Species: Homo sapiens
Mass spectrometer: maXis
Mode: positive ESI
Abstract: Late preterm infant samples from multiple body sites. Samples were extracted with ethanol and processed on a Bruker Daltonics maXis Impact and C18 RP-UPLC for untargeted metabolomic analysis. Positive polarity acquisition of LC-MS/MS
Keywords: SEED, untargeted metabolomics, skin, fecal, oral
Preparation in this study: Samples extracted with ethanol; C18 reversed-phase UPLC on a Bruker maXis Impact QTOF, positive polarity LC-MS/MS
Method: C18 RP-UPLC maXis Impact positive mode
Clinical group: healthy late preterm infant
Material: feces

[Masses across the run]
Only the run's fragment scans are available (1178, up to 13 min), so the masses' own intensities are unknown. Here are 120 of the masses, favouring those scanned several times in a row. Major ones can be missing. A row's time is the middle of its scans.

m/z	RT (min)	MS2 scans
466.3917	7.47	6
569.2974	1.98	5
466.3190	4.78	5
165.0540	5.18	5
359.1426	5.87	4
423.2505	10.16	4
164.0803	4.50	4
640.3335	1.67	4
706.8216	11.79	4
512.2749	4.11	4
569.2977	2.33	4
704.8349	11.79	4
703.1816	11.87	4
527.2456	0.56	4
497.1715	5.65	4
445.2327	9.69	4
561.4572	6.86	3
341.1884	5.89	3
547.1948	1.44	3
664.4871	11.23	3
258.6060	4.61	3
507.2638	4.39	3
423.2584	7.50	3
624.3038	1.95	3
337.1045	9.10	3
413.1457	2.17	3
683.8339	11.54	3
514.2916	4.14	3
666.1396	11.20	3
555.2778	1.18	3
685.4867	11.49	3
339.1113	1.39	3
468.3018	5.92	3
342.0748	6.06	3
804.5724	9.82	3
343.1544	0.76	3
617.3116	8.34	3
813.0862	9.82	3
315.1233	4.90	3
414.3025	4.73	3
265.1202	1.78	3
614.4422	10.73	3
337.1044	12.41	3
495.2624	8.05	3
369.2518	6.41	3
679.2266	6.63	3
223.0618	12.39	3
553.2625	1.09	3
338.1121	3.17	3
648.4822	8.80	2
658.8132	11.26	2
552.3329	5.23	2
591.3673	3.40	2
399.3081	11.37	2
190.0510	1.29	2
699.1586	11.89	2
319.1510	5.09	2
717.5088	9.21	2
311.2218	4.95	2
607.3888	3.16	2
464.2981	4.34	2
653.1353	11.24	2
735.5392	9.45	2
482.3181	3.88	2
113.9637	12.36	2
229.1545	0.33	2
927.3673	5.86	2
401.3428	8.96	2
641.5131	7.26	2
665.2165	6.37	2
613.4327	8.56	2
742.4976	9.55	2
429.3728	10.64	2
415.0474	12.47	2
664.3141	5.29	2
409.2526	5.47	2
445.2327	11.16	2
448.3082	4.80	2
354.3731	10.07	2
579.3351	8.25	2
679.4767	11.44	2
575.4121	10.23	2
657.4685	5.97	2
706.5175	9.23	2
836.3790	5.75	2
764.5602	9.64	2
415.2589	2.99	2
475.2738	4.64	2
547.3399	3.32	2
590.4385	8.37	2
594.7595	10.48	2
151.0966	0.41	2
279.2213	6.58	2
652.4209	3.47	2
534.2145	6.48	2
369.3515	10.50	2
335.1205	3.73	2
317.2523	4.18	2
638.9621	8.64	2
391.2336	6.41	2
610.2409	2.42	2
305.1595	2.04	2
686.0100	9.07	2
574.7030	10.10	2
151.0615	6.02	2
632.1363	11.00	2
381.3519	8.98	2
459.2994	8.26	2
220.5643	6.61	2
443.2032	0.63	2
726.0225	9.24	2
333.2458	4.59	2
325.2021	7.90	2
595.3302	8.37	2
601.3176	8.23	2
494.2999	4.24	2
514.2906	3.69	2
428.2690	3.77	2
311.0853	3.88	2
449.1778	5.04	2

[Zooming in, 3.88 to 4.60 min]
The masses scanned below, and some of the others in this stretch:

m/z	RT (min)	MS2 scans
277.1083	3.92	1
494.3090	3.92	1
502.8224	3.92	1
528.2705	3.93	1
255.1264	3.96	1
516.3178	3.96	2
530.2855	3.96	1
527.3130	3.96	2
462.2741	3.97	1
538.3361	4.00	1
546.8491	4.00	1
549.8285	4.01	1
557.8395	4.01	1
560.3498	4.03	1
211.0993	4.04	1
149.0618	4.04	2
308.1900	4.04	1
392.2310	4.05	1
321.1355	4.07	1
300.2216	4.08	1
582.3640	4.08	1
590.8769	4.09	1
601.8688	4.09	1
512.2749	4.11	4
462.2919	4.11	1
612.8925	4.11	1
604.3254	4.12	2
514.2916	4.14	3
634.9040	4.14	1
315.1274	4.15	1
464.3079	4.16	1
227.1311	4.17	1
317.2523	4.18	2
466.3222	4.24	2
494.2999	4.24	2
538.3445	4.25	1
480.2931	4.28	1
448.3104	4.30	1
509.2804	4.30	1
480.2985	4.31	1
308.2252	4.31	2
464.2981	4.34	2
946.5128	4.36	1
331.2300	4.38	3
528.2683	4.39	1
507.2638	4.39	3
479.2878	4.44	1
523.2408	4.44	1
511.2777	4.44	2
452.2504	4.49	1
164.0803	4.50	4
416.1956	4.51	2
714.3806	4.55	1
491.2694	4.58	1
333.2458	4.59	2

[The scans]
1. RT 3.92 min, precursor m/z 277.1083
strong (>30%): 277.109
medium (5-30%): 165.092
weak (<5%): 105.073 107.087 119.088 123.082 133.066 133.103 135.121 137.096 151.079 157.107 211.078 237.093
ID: Best ion formula, uncertain: C13H18NaO5+. A better scan would help confirm this.
Peak assignments:
107.087: C8H11+
119.088: C9H11+
123.082: C8H11O+
133.066: C9H9O+
133.103: C10H13+
165.092: C10H13O2+
277.109: C13H18NaO5+ precursor

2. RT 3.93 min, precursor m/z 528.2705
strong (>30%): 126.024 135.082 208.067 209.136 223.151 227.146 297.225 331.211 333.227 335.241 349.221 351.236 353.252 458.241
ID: Best ion formula, uncertain: C26H42NO8S+. A better scan would help confirm this.
Peak assignments:
126.024: C2H8NO3S+
135.082: C9H11O+
209.136: C13H21S+

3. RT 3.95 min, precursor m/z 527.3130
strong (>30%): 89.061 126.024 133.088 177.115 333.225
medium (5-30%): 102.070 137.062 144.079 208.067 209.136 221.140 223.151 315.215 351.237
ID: Best ion formula, uncertain: C24H47O12+. A better scan would help confirm this.
Peak assignments:
89.061: C4H9O2+
133.088: C6H13O3+
177.115: C8H17O4+
221.140: C10H21O5+
223.151: C17H19+
315.215: C17H31O5+
333.225: C17H33O6+
351.237: C17H35O7+

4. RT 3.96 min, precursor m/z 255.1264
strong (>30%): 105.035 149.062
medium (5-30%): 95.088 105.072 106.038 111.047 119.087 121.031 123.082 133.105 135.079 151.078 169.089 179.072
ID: Tentatively 2-[2-(2-hydroxyethoxy)ethoxy]ethyl benzoate, O=C(OCCOCCOCCO)c1ccccc1 (C13H18O5, [M+H]+). A better scan would help confirm this.
Peak assignments:
95.088: C7H11+
105.035: C7H5O+
105.072: C8H9+
119.087: C9H11+
123.082: C8H11O+
135.079: C9H11O+
149.062: C9H9O2+
179.072: C10H11O3+ (loss of C3H8O2)
Candidates for C13H18O5 [M+H]+, with the chance of each:
2-[2-(2-hydroxyethoxy)ethoxy]ethyl benzoate, O=C(OCCOCCOCCO)c1ccccc1, p=64%
other, p=36%

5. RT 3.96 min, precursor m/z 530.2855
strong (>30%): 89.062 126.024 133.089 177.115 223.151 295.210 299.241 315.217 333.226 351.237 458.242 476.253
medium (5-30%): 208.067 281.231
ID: Likely formula C26H43NO8S ([M+H]+, ion C26H44NO8S+). Likely class: Steroids and steroid derivatives. A better scan would help confirm this.
Peak assignments:
89.062: C4H9O2+
126.024: C2H8NO3S+
208.067: C7H14NO4S+
458.242: C26H36NO4S+
476.253: C26H38NO5S+ (loss of 3 H2O)

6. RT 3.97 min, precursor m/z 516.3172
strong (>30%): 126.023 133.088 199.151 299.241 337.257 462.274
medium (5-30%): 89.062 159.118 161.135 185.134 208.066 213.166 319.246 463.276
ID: Best ion formula, uncertain: C26H46NO9+. A better scan would help confirm this.
Peak assignments:
89.062: C4H9O2+
133.088: C6H13O3+
159.118: C12H15+
185.134: C14H17+
199.151: C15H19+
213.166: C16H21+
462.274: C22H40NO9+ (loss of C4H6)

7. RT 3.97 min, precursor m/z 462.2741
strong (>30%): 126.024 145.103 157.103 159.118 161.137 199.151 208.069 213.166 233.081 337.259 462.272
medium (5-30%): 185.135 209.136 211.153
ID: Best ion formula, uncertain: C26H40NO4S+.
Peak assignments:
145.103: C11H13+
159.118: C12H15+
161.137: C9H21S+
199.151: C12H23S+
209.136: C13H21S+
211.153: C13H23S+
233.081: C13H13O4+
337.259: C21H37OS+
462.272: C26H40NO4S+ precursor

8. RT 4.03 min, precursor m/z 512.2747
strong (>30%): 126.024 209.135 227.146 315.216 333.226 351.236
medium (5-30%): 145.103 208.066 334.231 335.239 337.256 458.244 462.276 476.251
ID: Best ion formula, uncertain: C26H42NO7S+. A better scan would help confirm this.
Peak assignments:
126.024: C2H8NO3S+
208.066: C7H14NO4S+
476.251: C26H38NO5S+ (loss of 2 H2O)

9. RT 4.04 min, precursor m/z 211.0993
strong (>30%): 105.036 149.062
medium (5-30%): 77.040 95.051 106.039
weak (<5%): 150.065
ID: Tentatively 2-(2-Hydroxyethoxy)ethyl benzoate, O=C(OCCOCCO)c1ccccc1 or a related isomer (C11H14O4, [M+H]+). Likely class: Benzene and substituted derivatives.
Peak assignments:
77.040: C6H5+
95.051: C6H7O+
105.036: C7H5O+
149.062: C9H9O2+ (loss of C2H6O2)
Candidates for C11H14O4 [M+H]+, with the chance of each:
2-(2-Hydroxyethoxy)ethyl benzoate, O=C(OCCOCCO)c1ccccc1, p=41%
other, p=59%

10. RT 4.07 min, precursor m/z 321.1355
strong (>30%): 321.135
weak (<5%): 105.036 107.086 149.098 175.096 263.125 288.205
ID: Likely formula C15H22O6 ([M+Na]+, ion C15H22NaO6+). Likely class: Benzene and substituted derivatives. A better scan would help confirm this.
Peak assignments:
107.086: C8H11+
149.098: C10H13O+
175.096: C8H15O4+
263.125: C13H20NaO4+ (loss of C2H2O2)
321.135: C15H22NaO6+ precursor
Candidates for C15H22O6 [M+Na]+, with the chance of each:
2-[2-[2-(2-hydroxyethoxy)ethoxy]ethoxy]ethyl benzoate, O=C(OCCOCCOCCOCCO)c1ccccc1, p=41%
other, p=59%

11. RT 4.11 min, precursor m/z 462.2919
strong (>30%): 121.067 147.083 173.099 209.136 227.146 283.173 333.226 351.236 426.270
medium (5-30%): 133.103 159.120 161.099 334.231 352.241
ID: Best ion formula, uncertain: C26H40NO6+. Likely class: Steroids and steroid derivatives. A better scan would help confirm this.
Peak assignments:
121.067: C8H9O+
133.103: C10H13+
147.083: C10H11O+
173.099: C12H13O+
209.136: C16H17+
227.146: C16H19O+
283.173: C19H23O2+
351.236: C24H31O2+
426.270: C26H36NO4+ (loss of 2 H2O)

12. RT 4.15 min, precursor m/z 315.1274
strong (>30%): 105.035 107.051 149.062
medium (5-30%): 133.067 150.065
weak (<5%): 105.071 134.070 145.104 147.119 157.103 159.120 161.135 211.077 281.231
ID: Tentatively Diethylene glycol dibenzoate, O=C(OCCOCCOC(=O)c1ccccc1)c1ccccc1 (C18H18O5, [M+H]+). A better scan would help confirm this.
Peak assignments:
105.035: C7H5O+
105.071: C8H9+
107.051: C7H7O+
133.067: C9H9O+
149.062: C9H9O2+
Candidates for C18H18O5 [M+H]+, with the chance of each:
Diethylene glycol dibenzoate, O=C(OCCOCCOC(=O)c1ccccc1)c1ccccc1, p=53%
other, p=47%

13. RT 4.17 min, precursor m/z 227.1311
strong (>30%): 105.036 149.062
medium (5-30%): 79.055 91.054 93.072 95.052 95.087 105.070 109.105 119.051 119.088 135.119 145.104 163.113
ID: Likely formula C12H18O4 ([M+H]+, ion C12H19O4+).
Peak assignments:
79.055: C6H7+
91.054: C7H7+
93.072: C7H9+
95.087: C7H11+
105.036: C7H5O+
105.070: C8H9+
119.051: C8H7O+
119.088: C9H11+
135.119: C10H15+ (loss of C2H4O4)
163.113: C11H15O+ (loss of CH2O2 + H2O)

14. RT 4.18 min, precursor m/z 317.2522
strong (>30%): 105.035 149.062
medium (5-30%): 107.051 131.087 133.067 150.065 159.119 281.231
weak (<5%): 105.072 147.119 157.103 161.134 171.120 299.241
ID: Composition C21H33O2+; not identified further. A better scan would help confirm this.
Peak assignments:
105.035: C7H5O+
105.072: C8H9+
107.051: C7H7O+
131.087: C10H11+
133.067: C9H9O+
149.062: C9H9O2+
161.134: C12H17+

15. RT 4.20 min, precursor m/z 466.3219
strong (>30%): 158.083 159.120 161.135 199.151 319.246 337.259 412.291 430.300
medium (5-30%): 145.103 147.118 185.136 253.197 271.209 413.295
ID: Composition C26H44NO6+; not identified further. Likely class: Steroids and steroid derivatives. A better scan would help confirm this.
Peak assignments:
145.103: C11H13+
147.118: C11H15+
158.083: C7H12NO3+
253.197: C19H25+
271.209: C19H27O+
337.259: C17H37O6+
430.300: C26H40NO4+ (loss of 2 H2O)

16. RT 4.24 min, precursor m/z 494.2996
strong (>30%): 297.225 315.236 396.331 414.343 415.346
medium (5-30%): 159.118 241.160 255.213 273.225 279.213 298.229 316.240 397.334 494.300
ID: Best ion formula, uncertain: C27H44NO5S+. A better scan would help confirm this.
Peak assignments:
159.118: C12H15+
396.331: C27H42NO+ (loss of H2O4S)
414.343: C27H44NO2+ (loss of SO3)
494.300: C27H44NO5S+ precursor

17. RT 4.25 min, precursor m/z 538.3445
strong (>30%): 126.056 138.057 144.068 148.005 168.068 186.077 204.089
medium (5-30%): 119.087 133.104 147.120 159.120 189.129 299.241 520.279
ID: Likely formula C29H47NO8 ([M+H]+, ion C29H48NO8+).
Peak assignments:
119.087: C9H11+
126.056: C6H8NO2+
138.057: C7H8NO2+
144.068: C6H10NO3+
168.068: C8H10NO3+
186.077: C8H12NO4+
189.129: C13H17O+
204.089: C8H14NO5+
299.241: C21H31O+

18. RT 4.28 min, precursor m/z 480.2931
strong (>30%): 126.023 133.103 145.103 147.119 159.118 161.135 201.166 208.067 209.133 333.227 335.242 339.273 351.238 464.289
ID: Best ion formula, uncertain: C26H42NO7+.
Peak assignments:
133.103: C10H13+
145.103: C11H13+
147.119: C11H15+
159.118: C12H15+
161.135: C12H17+
201.166: C15H21+
209.133: C16H17+
333.227: C17H33O6+
339.273: C24H35O+
351.238: C17H35O7+

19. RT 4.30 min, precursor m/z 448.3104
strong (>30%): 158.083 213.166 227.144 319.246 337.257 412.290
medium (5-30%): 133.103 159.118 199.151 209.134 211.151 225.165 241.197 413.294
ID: Best ion formula, uncertain: C26H42NO5+. Likely class: Steroids and steroid derivatives.
Peak assignments:
133.103: C10H13+
158.083: C7H12NO3+
159.118: C12H15+
209.134: C16H17+
211.151: C16H19+
213.166: C16H21+
225.165: C17H21+
227.144: C16H19O+
241.197: C18H25+
337.257: C24H33O+
412.290: C26H38NO3+ (loss of 2 H2O)

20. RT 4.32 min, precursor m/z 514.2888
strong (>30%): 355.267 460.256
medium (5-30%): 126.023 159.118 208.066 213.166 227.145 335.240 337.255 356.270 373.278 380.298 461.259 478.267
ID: Likely formula C26H43NO7S ([M+H]+, ion C26H44NO7S+). Likely class: Steroids and steroid derivatives.
Peak assignments:
126.023: C2H8NO3S+
159.118: C12H15+
208.066: C7H14NO4S+
460.256: C26H38NO4S+ (loss of 3 H2O)
478.267: C26H40NO5S+ (loss of 2 H2O)
Candidates for C26H43NO7S [M+H]+, with the chance of each:
7-oxo-taurodeoxycholate, CC(CCC(=O)NCCS(=O)(=O)O)C1CCC2C3C(=O)CC4CC(O)CCC4(C)C3CC(O)C12C, p=9%
CC(CCC(=O)NCCS(=O)(=O)O)C1CCC23C4C(CC(O)C12C)C1(C)CCC(O)CC1CC43O, p=3%
other, p=88%

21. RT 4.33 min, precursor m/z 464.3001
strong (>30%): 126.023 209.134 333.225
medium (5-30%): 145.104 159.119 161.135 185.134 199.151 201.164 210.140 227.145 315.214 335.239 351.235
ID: Best ion formula, uncertain: C26H42NO6+.
Peak assignments:
159.119: C12H15+
161.135: C12H17+
185.134: C14H17+
199.151: C15H19+
201.164: C15H21+
209.134: C16H17+
227.145: C16H19O+
335.239: C24H31O+
351.235: C24H31O2+
Candidates for C26H41NO6 [M+H]+, with the chance of each:
7-oxo-glycodeoxycholate, CC(CCC(=O)NCC(=O)O)C1CCC2C3C(=O)CC4CC(O)CCC4(C)C3CC(O)C12C, p=20%
other, p=80%

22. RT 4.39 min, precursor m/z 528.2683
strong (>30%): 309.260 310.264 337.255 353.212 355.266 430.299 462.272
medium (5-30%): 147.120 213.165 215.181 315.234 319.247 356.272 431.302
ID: Likely formula C26H41NO8S ([M+H]+, ion C26H42NO8S+). Likely class: Steroids and steroid derivatives. A better scan would help confirm this.
Peak assignments:
147.120: C8H19S+
213.165: C16H21+
430.299: C26H40NO4+ (loss of H2O4S)

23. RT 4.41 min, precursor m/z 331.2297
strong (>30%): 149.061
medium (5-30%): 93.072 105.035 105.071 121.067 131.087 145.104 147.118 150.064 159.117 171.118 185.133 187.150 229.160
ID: Composition C21H31O3+; not identified further. A better scan would help confirm this.
Peak assignments:
93.072: C7H9+
105.035: C7H5O+
105.071: C8H9+
121.067: C8H9O+
131.087: C10H11+
145.104: C11H13+
147.118: C11H15+
149.061: C9H9O2+
159.117: C12H15+
171.118: C13H15+
185.133: C14H17+
187.150: C14H19+
229.160: C16H21O+
Candidates for C21H30O3 [M+H]+, with the chance of each:
Dehydroepiandrosterone acetate, CC(=O)OC1CCC2(C)C(=CCC3C4CCC(=O)C4(C)CCC32)C1, p=22%
16,17-Epoxypregnenolone, CC(=O)C12OC1CC1C3CC=C4CC(O)CCC4(C)C3CCC12C, p=7%
CC12CCC(O)CC1=CCC1C2CCC2(C)C1CC1CC(=O)OC12, p=6%
other, p=65%

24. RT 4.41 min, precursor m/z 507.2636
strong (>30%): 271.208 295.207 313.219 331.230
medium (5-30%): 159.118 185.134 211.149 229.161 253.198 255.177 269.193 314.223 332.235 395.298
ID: Likely formula C27H38O9 ([M+H]+, ion C27H39O9+). Likely class: Steroids and steroid derivatives. A better scan would help confirm this.
Peak assignments:
159.118: C12H15+
185.134: C14H17+
211.149: C16H19+
229.161: C16H21O+
253.198: C19H25+
255.177: C18H23O+
269.193: C19H25O+
271.208: C19H27O+
295.207: C21H27O+
313.219: C21H29O2+
331.230: C21H31O3+
Candidates for C27H38O9 [M+H]+, with the chance of each:
11-Hydroxyprogesterone 11-glucuronide, CC(=O)C1CCC2C3CCC4=CC(=O)CCC4(C)C3C(OC3OC(C(=O)O)C(O)C(O)C3O)CC12C, p=43%
CC(=O)C1(OC2OC(C(=O)O)C(O)C(O)C2O)CCC2C3CCC4=CC(=O)CCC4(C)C3CCC21C (in silico), p=3%
other, p=54%

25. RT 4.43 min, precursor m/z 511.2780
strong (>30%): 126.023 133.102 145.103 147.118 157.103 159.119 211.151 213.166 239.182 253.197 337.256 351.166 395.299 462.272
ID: Best ion formula, uncertain: C27H43O7S+. A better scan would help confirm this.
Peak assignments:
133.102: C10H13+
145.103: C11H13+
147.118: C11H15+
157.103: C12H13+
159.119: C12H15+
351.166: C19H27O4S+
395.299: C24H43O2S+

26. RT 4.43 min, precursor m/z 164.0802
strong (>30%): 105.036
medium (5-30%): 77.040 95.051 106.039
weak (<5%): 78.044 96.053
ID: Best ion formula, uncertain: C10H11O2+. What was isolated is the M+1 isotope of that ion.

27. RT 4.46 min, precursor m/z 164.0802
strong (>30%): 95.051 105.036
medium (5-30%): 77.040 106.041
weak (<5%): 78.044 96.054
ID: Best ion formula, uncertain: C10H11O2+. What was isolated is the M+1 isotope of that ion.

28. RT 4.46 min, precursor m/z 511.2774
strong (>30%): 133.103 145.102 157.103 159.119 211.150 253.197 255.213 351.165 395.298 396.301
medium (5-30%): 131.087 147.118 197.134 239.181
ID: Best ion formula, uncertain: C27H43O7S+. A better scan would help confirm this.
Peak assignments:
131.087: C10H11+
133.103: C10H13+
145.102: C11H13+
147.118: C11H15+
157.103: C12H13+
159.119: C12H15+
197.134: C15H17+
351.165: C19H27O4S+
395.298: C24H43O2S+

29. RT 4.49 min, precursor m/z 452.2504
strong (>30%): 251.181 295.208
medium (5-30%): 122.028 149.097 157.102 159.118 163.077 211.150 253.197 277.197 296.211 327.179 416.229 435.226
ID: Likely formula C24H37NO5S ([M+H]+, ion C24H38NO5S+). Likely class: Steroids and steroid derivatives.
Peak assignments:
122.028: C3H8NO2S+
149.097: C10H13O+
157.102: C12H13+
159.118: C12H15+
163.077: C10H11O2+
327.179: C21H27OS+
416.229: C24H34NO3S+ (loss of 2 H2O)
435.226: C24H35O5S+ (loss of NH3)

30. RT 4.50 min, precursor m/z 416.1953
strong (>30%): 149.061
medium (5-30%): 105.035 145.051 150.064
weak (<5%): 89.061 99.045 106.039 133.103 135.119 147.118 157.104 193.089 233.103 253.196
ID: Best ion formula, uncertain: C19H30NO9+.
Peak assignments:
99.045: C5H7O2+
105.035: C7H5O+
145.051: C6H9O4+
149.061: C9H9O2+
Candidates for C19H26O9 [M+NH4]+, with the chance of each:
O=C(O)CCC(=O)OCCOCCOCCOCCOC(=O)c1ccccc1 (in silico), p=17%
other, p=83%

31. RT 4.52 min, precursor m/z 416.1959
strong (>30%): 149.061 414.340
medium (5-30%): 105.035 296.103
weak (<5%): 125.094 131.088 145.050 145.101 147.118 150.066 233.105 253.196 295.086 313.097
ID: Best ion formula, uncertain: C19H30NO9+. A better scan would help confirm this. Much of the strong signal is not assigned to this ion.

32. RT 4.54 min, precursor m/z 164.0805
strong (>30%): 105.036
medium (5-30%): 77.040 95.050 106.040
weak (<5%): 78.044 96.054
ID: Best ion formula, uncertain: C10H11O2+. What was isolated is the M+1 isotope of that ion.

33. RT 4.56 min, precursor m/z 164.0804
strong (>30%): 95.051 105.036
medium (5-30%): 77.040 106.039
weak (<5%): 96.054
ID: Best ion formula, uncertain: C10H11O2+. What was isolated is the M+1 isotope of that ion.

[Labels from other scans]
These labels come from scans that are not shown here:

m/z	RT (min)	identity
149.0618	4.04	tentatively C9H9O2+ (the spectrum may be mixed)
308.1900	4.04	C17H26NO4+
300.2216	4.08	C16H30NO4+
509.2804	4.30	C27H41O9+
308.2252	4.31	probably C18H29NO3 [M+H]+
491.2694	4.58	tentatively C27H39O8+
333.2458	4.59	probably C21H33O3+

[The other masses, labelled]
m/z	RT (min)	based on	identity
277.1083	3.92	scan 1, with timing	probably [M+Na]+ of the molecule that gives 255.1264 (tentatively 2-[2-(2-hydroxyethoxy)ethoxy]ethyl benzoate), usually a lab contaminant
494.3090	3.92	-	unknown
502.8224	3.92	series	probably a PEG-type polymer or detergent, in a series 44.026 Da apart in neutral mass
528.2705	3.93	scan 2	tentatively C26H42NO8S+
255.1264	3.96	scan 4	tentatively 2-[2-(2-hydroxyethoxy)ethoxy]ethyl benzoate, C13H18O5 [M+H]+, usually a lab contaminant
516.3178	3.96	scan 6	tentatively C26H46NO9+
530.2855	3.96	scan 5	probably C26H43NO8S [M+H]+
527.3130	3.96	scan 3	tentatively C24H47O12+
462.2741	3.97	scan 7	tentatively C26H40NO4S+
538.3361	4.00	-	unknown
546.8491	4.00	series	probably a PEG-type polymer or detergent, in a series 44.026 Da apart in neutral mass
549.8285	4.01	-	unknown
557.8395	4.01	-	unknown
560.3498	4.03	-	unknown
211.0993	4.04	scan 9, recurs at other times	tentatively 2-(2-Hydroxyethoxy)ethyl benzoate or an isomer, C11H14O4 [M+H]+, usually a lab contaminant (perhaps background, or a peak's tail)
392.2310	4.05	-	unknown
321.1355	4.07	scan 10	probably C15H22O6 [M+Na]+
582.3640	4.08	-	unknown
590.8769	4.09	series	probably a PEG-type polymer or detergent, in a series 44.026 Da apart in neutral mass
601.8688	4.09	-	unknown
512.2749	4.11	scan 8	tentatively C26H42NO7S+
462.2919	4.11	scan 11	tentatively C26H40NO6+
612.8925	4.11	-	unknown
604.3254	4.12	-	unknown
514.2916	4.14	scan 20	probably C26H43NO7S [M+H]+
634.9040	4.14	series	probably a PEG-type polymer or detergent, in a series 44.026 Da apart in neutral mass
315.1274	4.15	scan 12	tentatively Diethylene glycol dibenzoate, C18H18O5 [M+H]+, usually a lab contaminant
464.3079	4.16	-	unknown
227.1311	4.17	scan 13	probably C12H18O4 [M+H]+
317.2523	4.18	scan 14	probably C21H33O2+
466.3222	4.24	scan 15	probably C26H44NO6+
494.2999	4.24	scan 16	tentatively C27H44NO5S+
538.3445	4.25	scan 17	probably C29H47NO8 [M+H]+
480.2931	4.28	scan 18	tentatively C26H42NO7+
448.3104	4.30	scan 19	tentatively C26H42NO5+
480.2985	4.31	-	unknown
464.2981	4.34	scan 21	tentatively C26H42NO6+
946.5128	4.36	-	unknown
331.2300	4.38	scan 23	probably C21H31O3+
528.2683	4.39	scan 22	probably C26H41NO8S [M+H]+
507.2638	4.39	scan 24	probably C27H38O9 [M+H]+
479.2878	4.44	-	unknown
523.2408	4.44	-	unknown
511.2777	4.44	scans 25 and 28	tentatively C27H43O7S+
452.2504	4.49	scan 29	probably C24H37NO5S [M+H]+
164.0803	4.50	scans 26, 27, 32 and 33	perhaps an isotope peak of C10H11O2+
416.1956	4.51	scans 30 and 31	tentatively C19H30NO9+
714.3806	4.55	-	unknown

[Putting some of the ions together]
- At 3.96 min, 2 masses probably come from one molecule, tentatively 2-[2-(2-hydroxyethoxy)ethoxy]ethyl benzoate (C13H18O5), usually a lab contaminant: 255.1264 [M+H]+ and 277.1083 [M+Na]+.